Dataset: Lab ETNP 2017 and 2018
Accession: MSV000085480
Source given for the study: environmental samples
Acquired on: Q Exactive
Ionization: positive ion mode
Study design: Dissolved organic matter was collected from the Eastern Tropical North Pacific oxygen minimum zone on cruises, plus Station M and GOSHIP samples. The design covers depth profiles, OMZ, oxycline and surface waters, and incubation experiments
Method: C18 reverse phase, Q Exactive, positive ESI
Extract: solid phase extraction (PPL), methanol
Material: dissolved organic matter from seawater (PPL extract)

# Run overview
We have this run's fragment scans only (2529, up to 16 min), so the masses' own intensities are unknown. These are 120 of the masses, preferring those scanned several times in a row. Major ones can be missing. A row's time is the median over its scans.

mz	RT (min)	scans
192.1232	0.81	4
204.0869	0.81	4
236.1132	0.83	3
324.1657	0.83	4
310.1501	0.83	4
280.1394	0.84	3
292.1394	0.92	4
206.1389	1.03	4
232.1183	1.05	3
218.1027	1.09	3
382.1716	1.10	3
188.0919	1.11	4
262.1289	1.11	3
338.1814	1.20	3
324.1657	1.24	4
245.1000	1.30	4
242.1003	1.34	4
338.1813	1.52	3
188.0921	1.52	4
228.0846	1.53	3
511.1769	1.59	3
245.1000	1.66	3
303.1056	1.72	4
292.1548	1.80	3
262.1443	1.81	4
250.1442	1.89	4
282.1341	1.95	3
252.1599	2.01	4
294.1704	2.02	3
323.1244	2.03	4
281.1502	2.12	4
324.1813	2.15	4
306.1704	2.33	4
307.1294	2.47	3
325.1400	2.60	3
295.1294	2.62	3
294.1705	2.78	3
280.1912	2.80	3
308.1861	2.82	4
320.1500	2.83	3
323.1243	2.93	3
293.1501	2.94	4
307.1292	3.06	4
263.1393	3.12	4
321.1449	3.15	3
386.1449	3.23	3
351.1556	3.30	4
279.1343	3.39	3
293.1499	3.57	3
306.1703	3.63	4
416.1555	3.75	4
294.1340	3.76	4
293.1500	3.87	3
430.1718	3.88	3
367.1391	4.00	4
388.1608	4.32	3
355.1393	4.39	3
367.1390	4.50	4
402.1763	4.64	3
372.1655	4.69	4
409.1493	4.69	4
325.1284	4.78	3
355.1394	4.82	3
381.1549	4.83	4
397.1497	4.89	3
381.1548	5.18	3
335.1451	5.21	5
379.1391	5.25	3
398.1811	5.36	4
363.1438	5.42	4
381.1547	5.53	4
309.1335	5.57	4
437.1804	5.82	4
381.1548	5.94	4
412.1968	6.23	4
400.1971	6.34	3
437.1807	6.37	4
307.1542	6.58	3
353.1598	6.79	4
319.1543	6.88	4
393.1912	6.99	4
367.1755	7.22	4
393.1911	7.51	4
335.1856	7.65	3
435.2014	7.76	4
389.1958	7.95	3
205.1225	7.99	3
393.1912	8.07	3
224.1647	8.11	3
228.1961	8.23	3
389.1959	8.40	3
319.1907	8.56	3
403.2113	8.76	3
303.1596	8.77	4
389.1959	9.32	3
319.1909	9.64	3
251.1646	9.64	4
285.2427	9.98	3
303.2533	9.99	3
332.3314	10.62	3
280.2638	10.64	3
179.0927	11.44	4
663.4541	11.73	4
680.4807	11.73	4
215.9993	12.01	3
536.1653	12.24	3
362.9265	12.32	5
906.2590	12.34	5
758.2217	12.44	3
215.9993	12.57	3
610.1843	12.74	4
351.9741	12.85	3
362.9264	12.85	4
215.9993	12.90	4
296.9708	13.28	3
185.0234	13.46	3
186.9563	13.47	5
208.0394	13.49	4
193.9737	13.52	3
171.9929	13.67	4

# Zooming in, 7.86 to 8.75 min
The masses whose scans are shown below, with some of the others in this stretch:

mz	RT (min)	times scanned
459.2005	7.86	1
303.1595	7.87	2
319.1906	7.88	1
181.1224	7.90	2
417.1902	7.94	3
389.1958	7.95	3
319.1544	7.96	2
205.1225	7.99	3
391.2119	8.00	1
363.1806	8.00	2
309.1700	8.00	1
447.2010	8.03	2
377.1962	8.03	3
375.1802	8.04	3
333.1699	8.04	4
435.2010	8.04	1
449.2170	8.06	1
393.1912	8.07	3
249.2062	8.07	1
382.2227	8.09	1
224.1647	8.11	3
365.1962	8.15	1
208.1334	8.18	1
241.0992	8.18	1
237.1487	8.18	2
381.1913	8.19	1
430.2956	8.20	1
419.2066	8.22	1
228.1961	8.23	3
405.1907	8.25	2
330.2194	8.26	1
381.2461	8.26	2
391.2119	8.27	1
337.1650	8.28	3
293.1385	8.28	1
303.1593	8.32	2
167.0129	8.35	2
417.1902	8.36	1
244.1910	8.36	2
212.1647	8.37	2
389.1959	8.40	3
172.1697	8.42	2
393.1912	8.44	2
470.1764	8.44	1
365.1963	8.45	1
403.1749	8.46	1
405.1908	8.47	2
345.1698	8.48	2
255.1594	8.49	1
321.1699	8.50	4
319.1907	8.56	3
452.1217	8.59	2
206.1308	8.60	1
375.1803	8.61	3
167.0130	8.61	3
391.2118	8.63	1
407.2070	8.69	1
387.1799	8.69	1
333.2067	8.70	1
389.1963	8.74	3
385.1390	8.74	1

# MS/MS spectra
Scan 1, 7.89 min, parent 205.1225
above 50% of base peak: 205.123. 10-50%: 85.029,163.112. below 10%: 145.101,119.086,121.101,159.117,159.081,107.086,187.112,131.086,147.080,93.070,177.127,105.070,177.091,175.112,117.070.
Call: Composition C13H17O2+; not identified further. Estimated probability 1.00.
Peaks:
  205.123 precursor
  187.112 C13H15O+ (H2O lost)
  177.127 C12H17O+ (CO lost)
  177.091 C11H13O2+ (C2H4 lost)
  175.112 C12H15O+ (CH2O lost)
  163.112 C11H15O+ (C2H2O lost)
  159.117 C12H15+ (CH2O2 lost)
  159.081 C11H11O+ (C2H6O lost)
  147.080 C10H11O+ (C3H6O lost)
  145.101 C11H13+ (C2H4O2 lost)
  131.086 C10H11+ (C3H6O2 lost)
  121.101 C9H13+ (C4H4O2 lost)
  119.086 C9H11+ (C4H6O2 lost)
  117.070 C9H9+ (C4H8O2 lost)
  107.086 C8H11+ (C5H6O2 lost)
  105.070 C8H9+
  93.070 C7H9+
  85.029 C4H5O2+

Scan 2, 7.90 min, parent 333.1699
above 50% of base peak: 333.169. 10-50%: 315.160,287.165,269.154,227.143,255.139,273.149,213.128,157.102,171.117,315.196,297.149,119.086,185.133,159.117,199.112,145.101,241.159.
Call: Composition C19H25O5+; not identified further. Estimated probability 1.00.
Peaks:
  333.169 precursor
  315.160 C19H23O4+ (H2O lost)
  297.149 C19H21O3+ (2 H2O lost)
  287.165 C18H23O3+ (CH2O2 lost)
  273.149 C17H21O3+ (C2H4O2 lost)
  269.154 C18H21O2+ (CH2O2 + H2O lost)
  255.139 C17H19O2+ (C2H6O3 lost)
  241.159 C17H21O+ (C2H4O4 lost)
  227.143 C16H19O+
  213.128 C15H17O+
  199.112 C14H15O+
  185.133 C14H17+
  171.117 C13H15+
  159.117 C12H15+
  157.102 C12H13+
  145.101 C11H13+
  119.086 C9H11+

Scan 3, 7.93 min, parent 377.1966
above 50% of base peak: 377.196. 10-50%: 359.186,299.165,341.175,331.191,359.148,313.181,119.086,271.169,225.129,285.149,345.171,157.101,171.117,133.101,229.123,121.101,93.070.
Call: Ion C21H29O6+, likely [M+H]+ of C21H28O6; structure open. Estimated probability 0.92.
Peaks:
  377.196 precursor
  359.186 C21H27O5+ (H2O lost)
  345.171 C20H25O5+ (CH4O lost)
  341.175 C21H25O4+ (2 H2O lost)
  331.191 C20H27O4+ (CH2O2 lost)
  313.181 C20H25O3+ (CH2O2 + H2O lost)
  299.165 C19H23O3+ (C2H6O3 lost)
  285.149 C18H21O3+ (C3H8O3 lost)
  271.169 C18H23O2+
  229.123 C15H17O2+
  225.129 C16H17O+
  171.117 C13H15+
  157.101 C12H13+
  133.101 C10H13+
  121.101 C9H13+
  119.086 C9H11+
  93.070 C7H9+

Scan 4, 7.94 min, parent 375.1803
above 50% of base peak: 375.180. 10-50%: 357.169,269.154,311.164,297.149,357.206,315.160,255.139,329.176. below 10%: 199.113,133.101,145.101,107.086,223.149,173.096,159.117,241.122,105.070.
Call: Composition C21H27O6+; not identified further. Estimated probability 1.00.
Peaks:
  375.180 precursor
  357.169 C21H25O5+ (H2O lost)
  329.176 C20H25O4+ (CH2O2 lost)
  315.160 C19H23O4+ (C2H4O2 lost)
  311.164 C20H23O3+ (CH2O2 + H2O lost)
  297.149 C19H21O3+ (C2H6O3 lost)
  269.154 C18H21O2+
  255.139 C17H19O2+
  241.122 C16H17O2+
  223.149 C17H19+
  199.113 C14H15O+
  173.096 C12H13O+
  159.117 C12H15+
  145.101 C11H13+
  133.101 C10H13+
  107.086 C8H11+
  105.070 C8H9+

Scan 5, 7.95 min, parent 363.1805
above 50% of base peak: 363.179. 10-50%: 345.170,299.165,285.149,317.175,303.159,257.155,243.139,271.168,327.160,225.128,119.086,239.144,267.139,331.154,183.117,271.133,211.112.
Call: Ion C20H27O6+, likely [M+H]+ of C20H26O6; structure open. Estimated probability 0.91.
Peaks:
  363.179 precursor
  345.170 C20H25O5+ (H2O lost)
  331.154 C19H23O5+ (CH4O lost)
  327.160 C20H23O4+ (2 H2O lost)
  317.175 C19H25O4+ (CH2O2 lost)
  303.159 C18H23O4+ (C2H4O2 lost)
  299.165 C19H23O3+ (CH2O2 + H2O lost)
  285.149 C18H21O3+ (C2H6O3 lost)
  271.133 C17H19O3+ (C3H8O3 lost)
  267.139 C18H19O2+
  257.155 C17H21O2+
  243.139 C16H19O2+
  239.144 C17H19O+
  225.128 C16H17O+
  211.112 C15H15O+
  183.117 C14H15+
  119.086 C9H11+

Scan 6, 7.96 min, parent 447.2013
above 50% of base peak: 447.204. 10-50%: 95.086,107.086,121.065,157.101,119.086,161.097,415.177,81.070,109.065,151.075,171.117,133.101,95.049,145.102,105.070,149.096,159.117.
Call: Ion formula probably C24H31O8+. Estimated probability 0.87.
Peaks:
  447.204 precursor
  415.177 C23H27O7+ (CH4O lost)
  171.117 C13H15+
  161.097 C11H13O+
  159.117 C12H15+
  157.101 C12H13+
  151.075 C9H11O2+
  149.096 C10H13O+
  145.102 C11H13+
  133.101 C10H13+
  121.065 C8H9O+
  119.086 C9H11+
  109.065 C7H9O+
  107.086 C8H11+
  105.070 C8H9+
  95.086 C7H11+
  95.049 C6H7O+
  81.070 C6H9+

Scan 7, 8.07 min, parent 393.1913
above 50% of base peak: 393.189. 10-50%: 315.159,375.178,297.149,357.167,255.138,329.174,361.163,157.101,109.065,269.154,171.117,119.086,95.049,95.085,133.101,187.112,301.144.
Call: Ion C21H29O7+, likely [M+H]+ of C21H28O7; structure open. Estimated probability 0.75.
Peaks:
  393.189 precursor
  329.174 C20H25O4+ (CH2O2 + H2O lost)
  315.159 C19H23O4+ (C2H6O3 lost)
  301.144 C18H21O4+ (C3H8O3 lost)
  297.149 C19H21O3+
  269.154 C18H21O2+
  255.138 C17H19O2+
  187.112 C13H15O+
  171.117 C13H15+
  157.101 C12H13+
  133.101 C10H13+
  119.086 C9H11+
  109.065 C7H9O+
  95.085 C7H11+
  95.049 C6H7O+

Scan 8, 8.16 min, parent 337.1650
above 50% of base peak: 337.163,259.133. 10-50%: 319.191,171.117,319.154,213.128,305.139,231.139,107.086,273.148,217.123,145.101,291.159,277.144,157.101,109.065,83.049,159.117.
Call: Ion C18H25O6+, likely [M+H]+ of C18H24O6; structure open. Estimated probability 0.86.
Peaks:
  337.163 precursor
  319.154 C18H23O5+ (H2O lost)
  305.139 C17H21O5+ (CH4O lost)
  291.159 C17H23O4+ (CH2O2 lost)
  277.144 C16H21O4+ (C2H4O2 lost)
  273.148 C17H21O3+ (CH2O2 + H2O lost)
  259.133 C16H19O3+ (C2H6O3 lost)
  231.139 C15H19O2+
  217.123 C14H17O2+
  213.128 C15H17O+
  171.117 C13H15+
  159.117 C12H15+
  157.101 C12H13+
  145.101 C11H13+
  109.065 C7H9O+
  107.086 C8H11+
  83.049 C5H7O+

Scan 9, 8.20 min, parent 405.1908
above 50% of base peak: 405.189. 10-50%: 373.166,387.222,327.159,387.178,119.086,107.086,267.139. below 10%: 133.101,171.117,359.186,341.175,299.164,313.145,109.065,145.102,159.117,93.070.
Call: Ion C22H29O7+, likely [M+H]+ of C22H28O7; structure open. Estimated probability 0.84.
Peaks:
  405.189 precursor
  373.166 C21H25O6+ (CH4O lost)
  359.186 C21H27O5+ (CH2O2 lost)
  341.175 C21H25O4+ (CH2O2 + H2O lost)
  327.159 C20H23O4+ (C2H6O3 lost)
  313.145 C19H21O4+ (C3H8O3 lost)
  299.164 C19H23O3+
  267.139 C18H19O2+
  171.117 C13H15+
  159.117 C12H15+
  145.102 C11H13+
  133.101 C10H13+
  119.086 C9H11+
  109.065 C7H9O+
  107.086 C8H11+
  93.070 C7H9+

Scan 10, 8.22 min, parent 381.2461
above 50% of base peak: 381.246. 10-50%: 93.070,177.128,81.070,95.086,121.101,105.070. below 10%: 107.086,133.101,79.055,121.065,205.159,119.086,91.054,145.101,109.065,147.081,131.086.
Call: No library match. Tentative formulas, best first: C22H37O3S+ 0.56. Under C22H37O3S+: fragments: 205.159 C14H21O+, 177.128 C12H17O+, 147.081 C10H11O+, 145.101 C11H13+, 133.101 C10H13+, 131.086 C10H11+, 121.101 C9H13+, 121.065 C8H9O+, 119.086 C9H11+, 109.065 C7H9O+, 107.086 C8H11+, 105.070 C8H9+, 95.086 C7H11+, 93.070 C7H9+, 91.054 C7H7+, 81.070 C6H9+, 79.055 C6H7+.

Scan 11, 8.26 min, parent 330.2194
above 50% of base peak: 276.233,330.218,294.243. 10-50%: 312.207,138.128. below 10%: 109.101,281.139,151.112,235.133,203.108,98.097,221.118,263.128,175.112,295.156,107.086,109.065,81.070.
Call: Ion formula probably C19H28N3O2+. A better scan would help confirm this. Some main peaks are unassigned, so the spectrum may be mixed.

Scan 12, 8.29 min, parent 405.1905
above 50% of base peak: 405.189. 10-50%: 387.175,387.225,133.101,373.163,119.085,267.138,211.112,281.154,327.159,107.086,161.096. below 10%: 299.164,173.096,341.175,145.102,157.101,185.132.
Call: Ion C22H29O7+, likely [M+H]+ of C22H28O7; structure open. Estimated probability 0.77.
Peaks:
  405.189 precursor
  341.175 C21H25O4+ (CH2O2 + H2O lost)
  327.159 C20H23O4+ (C2H6O3 lost)
  299.164 C19H23O3+
  281.154 C19H21O2+
  267.138 C18H19O2+
  211.112 C15H15O+
  185.132 C14H17+
  173.096 C12H13O+
  161.096 C11H13O+
  157.101 C12H13+
  145.102 C11H13+
  133.101 C10H13+
  119.085 C9H11+
  107.086 C8H11+

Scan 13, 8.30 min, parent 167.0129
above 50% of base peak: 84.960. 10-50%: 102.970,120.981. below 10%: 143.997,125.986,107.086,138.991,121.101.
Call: Reads as inorganic or metal-containing ion. Estimated probability 0.80.

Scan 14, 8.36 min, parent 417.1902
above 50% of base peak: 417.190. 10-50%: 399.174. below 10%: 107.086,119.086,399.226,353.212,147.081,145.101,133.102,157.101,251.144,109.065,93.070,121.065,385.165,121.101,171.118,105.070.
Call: Ion formula probably C23H29O7+. A better scan would help confirm this. Estimated probability 0.88.
Peaks:
  417.190 precursor
  385.165 C22H25O6+ (CH4O lost)
  251.144 C18H19O+
  171.118 C13H15+
  157.101 C12H13+
  147.081 C10H11O+
  145.101 C11H13+
  133.102 C10H13+
  121.101 C9H13+
  121.065 C8H9O+
  119.086 C9H11+
  109.065 C7H9O+
  107.086 C8H11+
  105.070 C8H9+
  93.070 C7H9+

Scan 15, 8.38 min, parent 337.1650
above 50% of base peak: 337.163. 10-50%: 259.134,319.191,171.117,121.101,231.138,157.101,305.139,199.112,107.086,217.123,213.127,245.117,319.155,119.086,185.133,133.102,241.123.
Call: Ion C18H25O6+, likely [M+H]+ of C18H24O6; structure open. Estimated probability 0.71.
Peaks:
  337.163 precursor
  319.155 C18H23O5+ (H2O lost)
  305.139 C17H21O5+ (CH4O lost)
  259.134 C16H19O3+ (C2H6O3 lost)
  245.117 C15H17O3+ (C3H8O3 lost)
  241.123 C16H17O2+
  231.138 C15H19O2+
  217.123 C14H17O2+
  213.127 C15H17O+
  199.112 C14H15O+
  185.133 C14H17+
  171.117 C13H15+
  157.101 C12H13+
  133.102 C10H13+
  121.101 C9H13+
  119.086 C9H11+
  107.086 C8H11+

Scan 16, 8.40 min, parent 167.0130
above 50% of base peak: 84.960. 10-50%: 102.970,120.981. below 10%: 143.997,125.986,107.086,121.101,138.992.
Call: Reads as inorganic or metal-containing ion. Estimated probability 0.80.

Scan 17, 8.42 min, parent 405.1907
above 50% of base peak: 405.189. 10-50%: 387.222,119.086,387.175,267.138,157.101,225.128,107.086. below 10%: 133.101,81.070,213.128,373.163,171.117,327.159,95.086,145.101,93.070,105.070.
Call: Composition C22H29O7+; not identified further. Estimated probability 1.00.
Peaks:
  405.189 precursor
  327.159 C20H23O4+ (C2H6O3 lost)
  267.138 C18H19O2+
  225.128 C16H17O+
  213.128 C15H17O+
  171.117 C13H15+
  157.101 C12H13+
  145.101 C11H13+
  133.101 C10H13+
  119.086 C9H11+
  107.086 C8H11+
  105.070 C8H9+
  95.086 C7H11+
  93.070 C7H9+
  81.070 C6H9+

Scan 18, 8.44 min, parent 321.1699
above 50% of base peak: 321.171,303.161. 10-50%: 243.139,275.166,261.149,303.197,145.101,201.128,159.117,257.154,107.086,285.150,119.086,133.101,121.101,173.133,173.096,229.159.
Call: Ion C18H25O5+, likely [M+H]+ of C18H24O5; structure open. Estimated probability 0.87.
Peaks:
  321.171 precursor
  275.166 C17H23O3+ (CH2O2 lost)
  261.149 C16H21O3+ (C2H4O2 lost)
  257.154 C17H21O2+ (CH2O2 + H2O lost)
  243.139 C16H19O2+ (C2H6O3 lost)
  229.159 C16H21O+ (C2H4O4 lost)
  201.128 C14H17O+
  173.133 C13H17+
  173.096 C12H13O+
  159.117 C12H15+
  145.101 C11H13+
  133.101 C10H13+
  121.101 C9H13+
  119.086 C9H11+
  107.086 C8H11+

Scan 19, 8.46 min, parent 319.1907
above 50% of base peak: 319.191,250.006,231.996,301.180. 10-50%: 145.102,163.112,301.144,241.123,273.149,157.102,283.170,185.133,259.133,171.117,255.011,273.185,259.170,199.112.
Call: Composition C19H27O4+; not identified further. Estimated probability 0.91.
Peaks:
  319.191 precursor
  301.180 C19H25O3+ (H2O lost)
  283.170 C19H23O2+ (2 H2O lost)
  273.185 C18H25O2+ (CH2O2 lost)
  273.149 C17H21O3+ (C2H6O lost)
  259.170 C17H23O2+ (C2H4O2 lost)
  259.133 C16H19O3+ (C3H8O lost)
  241.123 C16H17O2+
  199.112 C14H15O+
  185.133 C14H17+
  171.117 C13H15+
  163.112 C11H15O+
  157.102 C12H13+
  145.102 C11H13+

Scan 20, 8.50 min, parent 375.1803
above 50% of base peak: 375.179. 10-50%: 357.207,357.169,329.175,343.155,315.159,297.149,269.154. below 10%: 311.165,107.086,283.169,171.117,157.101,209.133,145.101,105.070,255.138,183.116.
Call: Composition C21H27O6+; not identified further. Estimated probability 1.00.
Peaks:
  375.179 precursor
  343.155 C20H23O5+ (CH4O lost)
  329.175 C20H25O4+ (CH2O2 lost)
  315.159 C19H23O4+ (C2H4O2 lost)
  311.165 C20H23O3+ (CH2O2 + H2O lost)
  297.149 C19H21O3+ (C2H6O3 lost)
  283.169 C19H23O2+ (C2H4O4 lost)
  269.154 C18H21O2+
  255.138 C17H19O2+
  209.133 C16H17+
  183.116 C14H15+
  171.117 C13H15+
  157.101 C12H13+
  145.101 C11H13+
  107.086 C8H11+
  105.070 C8H9+

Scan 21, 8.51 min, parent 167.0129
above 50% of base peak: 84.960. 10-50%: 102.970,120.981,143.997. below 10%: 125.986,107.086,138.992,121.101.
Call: Reads as inorganic or metal-containing ion. Estimated probability 0.80.

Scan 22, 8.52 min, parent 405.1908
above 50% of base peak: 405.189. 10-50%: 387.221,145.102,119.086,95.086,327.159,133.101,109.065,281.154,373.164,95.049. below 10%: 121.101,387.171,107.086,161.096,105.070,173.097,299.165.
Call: Composition C22H29O7+; not identified further. Estimated probability 0.98.
Peaks:
  405.189 precursor
  373.164 C21H25O6+ (CH4O lost)
  327.159 C20H23O4+ (C2H6O3 lost)
  299.165 C19H23O3+
  281.154 C19H21O2+
  173.097 C12H13O+
  161.096 C11H13O+
  145.102 C11H13+
  133.101 C10H13+
  121.101 C9H13+
  119.086 C9H11+
  109.065 C7H9O+
  107.086 C8H11+
  105.070 C8H9+
  95.086 C7H11+
  95.049 C6H7O+

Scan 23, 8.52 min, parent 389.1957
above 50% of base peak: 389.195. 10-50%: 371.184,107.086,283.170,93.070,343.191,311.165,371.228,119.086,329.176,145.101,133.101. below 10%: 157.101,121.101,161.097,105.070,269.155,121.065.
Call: Composition C22H29O6+; not identified further. Estimated probability 1.00.
Peaks:
  389.195 precursor
  343.191 C21H27O4+ (CH2O2 lost)
  329.176 C20H25O4+ (C2H4O2 lost)
  311.165 C20H23O3+ (C2H6O3 lost)
  283.170 C19H23O2+
  269.155 C18H21O2+
  161.097 C11H13O+
  157.101 C12H13+
  145.101 C11H13+
  133.101 C10H13+
  121.101 C9H13+
  121.065 C8H9O+
  119.086 C9H11+
  107.086 C8H11+
  105.070 C8H9+
  93.070 C7H9+

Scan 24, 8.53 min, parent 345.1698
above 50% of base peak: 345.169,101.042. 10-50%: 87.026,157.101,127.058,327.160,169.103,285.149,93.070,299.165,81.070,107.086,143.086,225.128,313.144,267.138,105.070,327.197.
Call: Ion formula probably C20H25O5+. Estimated probability 0.82.
Peaks:
  345.169 precursor
  327.160 C20H23O4+ (H2O lost)
  313.144 C19H21O4+ (CH4O lost)
  299.165 C19H23O3+ (CH2O2 lost)
  285.149 C18H21O3+ (C2H4O2 lost)
  267.138 C18H19O2+ (C2H6O3 lost)
  225.128 C16H17O+
  157.101 C12H13+
  143.086 C11H11+
  107.086 C8H11+
  105.070 C8H9+
  93.070 C7H9+
  81.070 C6H9+

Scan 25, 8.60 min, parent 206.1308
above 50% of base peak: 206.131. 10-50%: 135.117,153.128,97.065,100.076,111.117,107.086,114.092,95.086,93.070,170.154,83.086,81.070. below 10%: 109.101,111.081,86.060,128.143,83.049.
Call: Ion formula probably C10H21ClNO+. Estimated probability 0.80.
Peaks:
  206.131 precursor
  170.154 C10H20NO+ (HCl lost)
  128.143 C8H18N+ (C2H3ClO lost)
  114.092 C6H12NO+ (C4H9Cl lost)
  111.117 C8H15+ (C2H6ClNO lost)
  111.081 C7H11O+
  109.101 C8H13+
  107.086 C8H11+
  100.076 C5H10NO+
  97.065 C6H9O+
  95.086 C7H11+
  93.070 C7H9+
  86.060 C4H8NO+
  83.086 C6H11+
  83.049 C5H7O+
  81.070 C6H9+

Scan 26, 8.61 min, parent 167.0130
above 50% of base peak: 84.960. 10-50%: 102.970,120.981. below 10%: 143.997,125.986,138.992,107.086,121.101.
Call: Reads as inorganic or metal-containing ion. Estimated probability 0.80.

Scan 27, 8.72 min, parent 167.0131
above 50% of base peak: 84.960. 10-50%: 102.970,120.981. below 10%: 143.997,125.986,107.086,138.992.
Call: Reads as inorganic or metal-containing ion. Estimated probability 0.80.

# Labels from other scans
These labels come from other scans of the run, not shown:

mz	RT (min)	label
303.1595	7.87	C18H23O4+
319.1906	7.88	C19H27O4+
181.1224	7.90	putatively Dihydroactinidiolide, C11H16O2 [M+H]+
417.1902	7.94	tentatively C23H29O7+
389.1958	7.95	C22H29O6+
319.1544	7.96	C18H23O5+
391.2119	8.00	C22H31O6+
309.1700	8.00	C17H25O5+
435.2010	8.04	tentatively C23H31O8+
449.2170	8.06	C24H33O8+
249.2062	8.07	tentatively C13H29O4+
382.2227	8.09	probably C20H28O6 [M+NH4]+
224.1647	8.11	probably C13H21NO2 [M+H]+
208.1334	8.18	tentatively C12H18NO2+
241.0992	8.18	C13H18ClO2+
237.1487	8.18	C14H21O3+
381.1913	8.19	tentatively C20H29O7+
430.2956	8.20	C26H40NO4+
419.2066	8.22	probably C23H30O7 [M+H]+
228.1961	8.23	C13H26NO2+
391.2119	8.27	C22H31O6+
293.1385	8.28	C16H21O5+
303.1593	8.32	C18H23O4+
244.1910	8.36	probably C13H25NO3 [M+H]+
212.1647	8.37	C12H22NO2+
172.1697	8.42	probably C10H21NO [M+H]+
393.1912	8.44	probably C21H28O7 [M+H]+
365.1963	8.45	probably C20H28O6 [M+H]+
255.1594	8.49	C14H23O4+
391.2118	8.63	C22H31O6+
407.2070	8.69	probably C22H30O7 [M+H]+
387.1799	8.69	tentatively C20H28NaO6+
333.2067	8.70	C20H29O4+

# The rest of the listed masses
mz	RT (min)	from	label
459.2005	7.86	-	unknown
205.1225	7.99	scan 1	C13H17O2+
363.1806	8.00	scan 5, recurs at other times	probably C20H26O6 [M+H]+ (perhaps background, or a peak's tail)
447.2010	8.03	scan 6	tentatively C24H31O8+
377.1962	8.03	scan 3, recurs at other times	probably C21H28O6 [M+H]+ (perhaps background, or a peak's tail)
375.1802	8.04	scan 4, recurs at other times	C21H27O6+ (perhaps background, or a peak's tail)
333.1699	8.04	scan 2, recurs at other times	C19H25O5+ (perhaps background, or a peak's tail)
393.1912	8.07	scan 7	probably C21H28O7 [M+H]+
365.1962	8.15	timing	probably [M+H]+ of the molecule that gives 382.2227 (C20H28O6)
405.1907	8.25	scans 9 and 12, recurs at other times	probably C22H28O7 [M+H]+ (perhaps background, or a peak's tail)
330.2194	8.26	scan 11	tentatively C19H28N3O2+ (the spectrum may be mixed)
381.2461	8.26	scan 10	unknown
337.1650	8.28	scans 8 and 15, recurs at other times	probably C18H24O6 [M+H]+ (perhaps background, or a peak's tail)
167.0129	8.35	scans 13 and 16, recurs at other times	probably an inorganic or metal-containing ion (perhaps background, or a peak's tail)
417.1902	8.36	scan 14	tentatively C23H29O7+
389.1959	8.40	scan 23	C22H29O6+
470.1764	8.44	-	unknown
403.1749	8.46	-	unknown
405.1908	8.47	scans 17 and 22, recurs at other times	C22H29O7+ (perhaps background, or a peak's tail)
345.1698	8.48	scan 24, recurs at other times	tentatively C20H25O5+ (perhaps background, or a peak's tail)
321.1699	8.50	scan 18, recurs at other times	probably C18H24O5 [M+H]+ (perhaps background, or a peak's tail)
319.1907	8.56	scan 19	C19H27O4+
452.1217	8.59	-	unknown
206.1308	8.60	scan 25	tentatively C10H21ClNO+
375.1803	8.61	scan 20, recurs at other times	C21H27O6+ (perhaps background, or a peak's tail)
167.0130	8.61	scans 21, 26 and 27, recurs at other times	probably an inorganic or metal-containing ion (perhaps background, or a peak's tail)
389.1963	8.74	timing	probably [M+H-H2O]+ of the molecule that gives 407.2070 (C22H30O7)
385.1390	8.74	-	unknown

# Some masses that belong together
- At 8.09 min, 2 masses probably come from one molecule, C20H28O6: 382.2227 [M+NH4]+ and 365.1962 [M+H]+.
- At 8.69 min, 2 masses probably come from one molecule, C22H30O7: 407.2070 [M+H]+ and 389.1963 [M+H-H2O]+.